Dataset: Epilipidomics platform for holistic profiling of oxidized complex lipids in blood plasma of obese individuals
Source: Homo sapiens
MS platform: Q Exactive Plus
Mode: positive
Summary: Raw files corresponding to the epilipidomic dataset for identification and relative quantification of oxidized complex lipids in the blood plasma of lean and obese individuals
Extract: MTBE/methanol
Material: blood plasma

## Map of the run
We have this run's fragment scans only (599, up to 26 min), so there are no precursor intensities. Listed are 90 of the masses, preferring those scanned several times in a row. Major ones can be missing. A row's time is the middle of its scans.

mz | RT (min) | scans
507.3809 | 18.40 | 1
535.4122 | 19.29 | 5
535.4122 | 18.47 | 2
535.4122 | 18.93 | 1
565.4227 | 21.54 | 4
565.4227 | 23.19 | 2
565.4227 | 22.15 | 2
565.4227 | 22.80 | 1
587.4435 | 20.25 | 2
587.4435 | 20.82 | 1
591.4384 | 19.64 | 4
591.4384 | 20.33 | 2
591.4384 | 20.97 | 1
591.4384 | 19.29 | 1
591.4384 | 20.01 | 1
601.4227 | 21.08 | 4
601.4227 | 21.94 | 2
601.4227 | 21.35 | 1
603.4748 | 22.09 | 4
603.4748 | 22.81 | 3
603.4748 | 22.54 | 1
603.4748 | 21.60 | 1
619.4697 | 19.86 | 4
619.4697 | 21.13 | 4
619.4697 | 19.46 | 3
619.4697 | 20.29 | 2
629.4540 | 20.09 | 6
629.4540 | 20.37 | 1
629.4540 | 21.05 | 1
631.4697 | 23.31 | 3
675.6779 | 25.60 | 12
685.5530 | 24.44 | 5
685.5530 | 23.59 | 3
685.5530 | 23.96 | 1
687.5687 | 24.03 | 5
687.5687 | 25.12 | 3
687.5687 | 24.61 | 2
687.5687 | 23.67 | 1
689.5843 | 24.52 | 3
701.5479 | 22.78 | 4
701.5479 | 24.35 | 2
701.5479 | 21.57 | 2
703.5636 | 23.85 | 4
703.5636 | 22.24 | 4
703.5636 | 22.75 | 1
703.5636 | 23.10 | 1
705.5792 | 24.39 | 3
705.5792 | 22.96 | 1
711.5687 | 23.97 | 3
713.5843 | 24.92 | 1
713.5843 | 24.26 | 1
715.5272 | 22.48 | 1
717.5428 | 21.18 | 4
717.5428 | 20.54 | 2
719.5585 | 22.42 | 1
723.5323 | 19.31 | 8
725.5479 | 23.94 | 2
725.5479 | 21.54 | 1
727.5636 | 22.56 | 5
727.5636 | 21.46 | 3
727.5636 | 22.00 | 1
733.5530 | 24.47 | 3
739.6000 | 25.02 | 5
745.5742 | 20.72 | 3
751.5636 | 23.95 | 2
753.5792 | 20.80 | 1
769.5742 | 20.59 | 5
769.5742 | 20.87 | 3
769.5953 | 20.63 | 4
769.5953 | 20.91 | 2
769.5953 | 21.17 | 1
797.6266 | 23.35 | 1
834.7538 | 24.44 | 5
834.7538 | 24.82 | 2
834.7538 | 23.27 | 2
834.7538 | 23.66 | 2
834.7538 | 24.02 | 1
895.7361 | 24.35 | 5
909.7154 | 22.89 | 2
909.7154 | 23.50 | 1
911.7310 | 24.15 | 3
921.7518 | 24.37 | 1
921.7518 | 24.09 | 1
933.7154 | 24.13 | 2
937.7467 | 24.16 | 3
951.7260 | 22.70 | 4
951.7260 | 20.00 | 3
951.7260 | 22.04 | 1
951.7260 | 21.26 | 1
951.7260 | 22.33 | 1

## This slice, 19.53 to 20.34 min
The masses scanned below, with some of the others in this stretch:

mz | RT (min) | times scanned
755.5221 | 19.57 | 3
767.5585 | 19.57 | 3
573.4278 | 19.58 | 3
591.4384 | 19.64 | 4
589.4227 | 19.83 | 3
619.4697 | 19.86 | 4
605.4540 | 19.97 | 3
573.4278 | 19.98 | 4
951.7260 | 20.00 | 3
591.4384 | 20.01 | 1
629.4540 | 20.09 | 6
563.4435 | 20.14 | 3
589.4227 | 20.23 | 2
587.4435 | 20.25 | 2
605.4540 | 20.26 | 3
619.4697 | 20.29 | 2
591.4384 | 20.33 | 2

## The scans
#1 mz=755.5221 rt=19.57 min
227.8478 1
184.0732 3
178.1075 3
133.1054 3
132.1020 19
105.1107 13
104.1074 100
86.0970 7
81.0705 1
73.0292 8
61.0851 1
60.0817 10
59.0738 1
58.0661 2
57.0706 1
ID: Fragments with one fitting formula: 132.1020 C6H14NO2+, 104.1074 C5H14NO+, 86.0970 C5H12N+, 73.0292 C3H5O2+.

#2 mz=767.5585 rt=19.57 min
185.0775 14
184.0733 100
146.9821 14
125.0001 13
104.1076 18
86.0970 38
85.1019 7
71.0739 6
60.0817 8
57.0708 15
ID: Fragments with one fitting formula: 104.1076 C5H14NO+, 86.0970 C5H12N+, 85.1019 C6H13+.

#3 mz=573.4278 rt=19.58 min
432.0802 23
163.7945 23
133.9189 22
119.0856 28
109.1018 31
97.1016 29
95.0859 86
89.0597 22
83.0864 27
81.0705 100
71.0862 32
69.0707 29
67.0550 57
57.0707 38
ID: Fragments with one fitting formula: 119.0856 C9H11+, 109.1018 C8H13+, 97.1016 C7H13+, 95.0859 C7H11+, 89.0597 C4H9O2+, 81.0705 C6H9+, 71.0862 C5H11+.

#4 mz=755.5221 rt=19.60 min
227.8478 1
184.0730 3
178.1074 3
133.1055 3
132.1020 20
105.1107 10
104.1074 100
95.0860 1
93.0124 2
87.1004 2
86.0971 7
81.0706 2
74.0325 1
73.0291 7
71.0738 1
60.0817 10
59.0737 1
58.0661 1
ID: Fragments with one fitting formula: 132.1020 C6H14NO2+, 104.1074 C5H14NO+, 86.0971 C5H12N+, 73.0291 C3H5O2+.

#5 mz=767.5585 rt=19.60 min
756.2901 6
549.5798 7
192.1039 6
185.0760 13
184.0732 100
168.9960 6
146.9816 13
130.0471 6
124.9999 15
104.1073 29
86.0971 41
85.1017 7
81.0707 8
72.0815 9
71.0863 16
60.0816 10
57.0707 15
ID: Fragments with one fitting formula: 104.1073 C5H14NO+, 86.0971 C5H12N+, 85.1017 C6H13+, 81.0707 C6H9+, 72.0815 C4H10N+, 71.0863 C5H11+.

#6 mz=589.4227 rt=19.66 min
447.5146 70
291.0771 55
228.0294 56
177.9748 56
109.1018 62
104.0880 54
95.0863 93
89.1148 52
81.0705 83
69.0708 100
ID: Tentative composition C32H62O7P+. This scan alone may not settle the call.

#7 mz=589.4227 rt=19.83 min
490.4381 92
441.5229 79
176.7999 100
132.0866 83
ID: Tentative composition C32H62O7P+. This scan alone may not settle the call.

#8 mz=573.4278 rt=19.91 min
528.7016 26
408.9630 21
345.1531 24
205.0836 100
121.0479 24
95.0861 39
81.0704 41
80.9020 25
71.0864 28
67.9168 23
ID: Ion C37H58NaO3+, likely [M+Na]+ of C37H58O3; structure open. This scan alone may not settle the call. Estimated probability 0.78.
Assigned peaks:
- 71.0864 = C5H11+
- 81.0704 = C6H9+
- 95.0861 = C7H11+
- 205.0836 = C10H14NaO3+

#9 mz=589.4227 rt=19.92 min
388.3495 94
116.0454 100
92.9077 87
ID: Tentative composition C32H62O7P+. This scan alone may not settle the call.

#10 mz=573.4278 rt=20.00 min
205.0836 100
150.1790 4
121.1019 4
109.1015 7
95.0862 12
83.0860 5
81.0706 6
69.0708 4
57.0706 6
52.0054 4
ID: Tentative composition C37H58NaO3+. Estimated probability 0.67.
Assigned peaks:
- 57.0706 = C4H9+
- 69.0708 = C5H9+
- 81.0706 = C6H9+
- 83.0860 = C6H11+
- 95.0862 = C7H11+
- 109.1015 = C8H13+
- 205.0836 = C10H14NaO3+

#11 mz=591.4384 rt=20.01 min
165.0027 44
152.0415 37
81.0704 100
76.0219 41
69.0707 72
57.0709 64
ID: Tentative composition C37H60NaO4+. This ion alone may not settle the call. Estimated probability 0.52.
Assigned peaks:
- 57.0709 = C4H9+
- 69.0707 = C5H9+
- 81.0704 = C6H9+

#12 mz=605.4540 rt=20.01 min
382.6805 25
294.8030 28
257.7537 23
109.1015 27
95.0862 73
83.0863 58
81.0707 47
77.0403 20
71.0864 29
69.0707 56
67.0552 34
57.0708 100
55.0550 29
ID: Fragments with one fitting formula: 109.1015 C8H13+, 95.0862 C7H11+, 81.0707 C6H9+.

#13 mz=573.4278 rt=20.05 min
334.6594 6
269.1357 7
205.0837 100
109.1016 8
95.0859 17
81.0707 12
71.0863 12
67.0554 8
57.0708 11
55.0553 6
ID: Tentative composition C37H58NaO3+. Estimated probability 0.67.
Assigned peaks:
- 55.0553 = C4H7+
- 57.0708 = C4H9+
- 67.0554 = C5H7+
- 71.0863 = C5H11+
- 81.0707 = C6H9+
- 95.0859 = C7H11+
- 109.1016 = C8H13+
- 205.0837 = C10H14NaO3+

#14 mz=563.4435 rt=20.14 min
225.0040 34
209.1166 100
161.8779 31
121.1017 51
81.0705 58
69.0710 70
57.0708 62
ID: Ion C36H60NaO3+, likely [M+Na]+ of C36H60O3; structure open. This scan alone may not settle the call. Estimated probability 0.72.
Assigned peaks:
- 57.0708 = C4H9+
- 69.0710 = C5H9+
- 81.0705 = C6H9+
- 121.1017 = C9H13+
- 209.1166 = C10H18NaO3+
Candidates for C36H60O3 [M+Na]+, with the chance of each:
- CC(=O)CCCCCCC(=O)OC1CCC2(C)C(=CCC3C2CCC2(C)C(C(C)CCCC(C)C)CCC32)C1 (12%)
- CC(C)CCCC(C)C1CCC2C3CC=C4CC(OC(=O)CCCCCCCC=O)CCC4(C)C3CCC12C (11%)
- something else (77%)

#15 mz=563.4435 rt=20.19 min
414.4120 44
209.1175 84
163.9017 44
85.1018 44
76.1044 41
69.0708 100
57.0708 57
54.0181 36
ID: Ion C36H60NaO3+, likely [M+Na]+ of C36H60O3; structure open. This scan alone may not settle the call. Estimated probability 0.74.
Assigned peaks:
- 57.0708 = C4H9+
- 69.0708 = C5H9+
- 85.1018 = C6H13+
- 209.1175 = C12H17O3+
Candidates for C36H60O3 [M+Na]+, with the chance of each:
- CC(=O)CCCCCCC(=O)OC1CCC2(C)C(=CCC3C2CCC2(C)C(C(C)CCCC(C)C)CCC32)C1 (12%)
- CC(C)CCCC(C)C1CCC2C3CC=C4CC(OC(=O)CCCCCCCC=O)CCC4(C)C3CCC12C (11%)
- something else (77%)

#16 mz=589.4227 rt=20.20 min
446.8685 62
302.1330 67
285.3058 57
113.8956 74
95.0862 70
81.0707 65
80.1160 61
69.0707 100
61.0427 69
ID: Tentative composition C32H62O7P+. This scan alone may not settle the call.

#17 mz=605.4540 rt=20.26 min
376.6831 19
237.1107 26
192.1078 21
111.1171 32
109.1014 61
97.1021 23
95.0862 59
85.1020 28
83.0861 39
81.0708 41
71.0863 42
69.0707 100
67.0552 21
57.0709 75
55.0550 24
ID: Fragments with one fitting formula: 111.1171 C8H15+, 109.1014 C8H13+, 95.0862 C7H11+, 85.1020 C6H13+, 83.0861 C6H11+, 71.0863 C5H11+.

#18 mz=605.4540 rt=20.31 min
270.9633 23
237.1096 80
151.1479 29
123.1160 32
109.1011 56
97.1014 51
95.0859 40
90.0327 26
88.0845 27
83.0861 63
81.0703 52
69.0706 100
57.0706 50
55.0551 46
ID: Fragments with one fitting formula: 97.1014 C7H13+, 95.0859 C7H11+, 83.0861 C6H11+, 81.0703 C6H9+, 69.0706 C5H9+.

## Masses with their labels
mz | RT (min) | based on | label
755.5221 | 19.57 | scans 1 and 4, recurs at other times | not assigned (perhaps background, or a peak's tail)
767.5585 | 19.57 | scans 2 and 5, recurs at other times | not assigned (perhaps background, or a peak's tail)
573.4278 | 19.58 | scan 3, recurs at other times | not assigned (perhaps background, or a peak's tail)
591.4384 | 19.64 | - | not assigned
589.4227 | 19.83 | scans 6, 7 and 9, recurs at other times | tentatively C32H62O7P+ (perhaps background, or a peak's tail)
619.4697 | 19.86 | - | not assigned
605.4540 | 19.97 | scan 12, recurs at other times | not assigned (perhaps background, or a peak's tail)
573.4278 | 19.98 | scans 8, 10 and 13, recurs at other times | probably C37H58O3 [M+Na]+ (perhaps background, or a peak's tail)
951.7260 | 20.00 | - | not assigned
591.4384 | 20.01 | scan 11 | tentatively C37H60NaO4+
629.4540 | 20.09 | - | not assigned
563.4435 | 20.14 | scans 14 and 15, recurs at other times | probably C36H60O3 [M+Na]+ (perhaps background, or a peak's tail)
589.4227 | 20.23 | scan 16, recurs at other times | tentatively C32H62O7P+ (perhaps background, or a peak's tail)
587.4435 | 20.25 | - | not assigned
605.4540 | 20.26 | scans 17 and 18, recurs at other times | not assigned (perhaps background, or a peak's tail)
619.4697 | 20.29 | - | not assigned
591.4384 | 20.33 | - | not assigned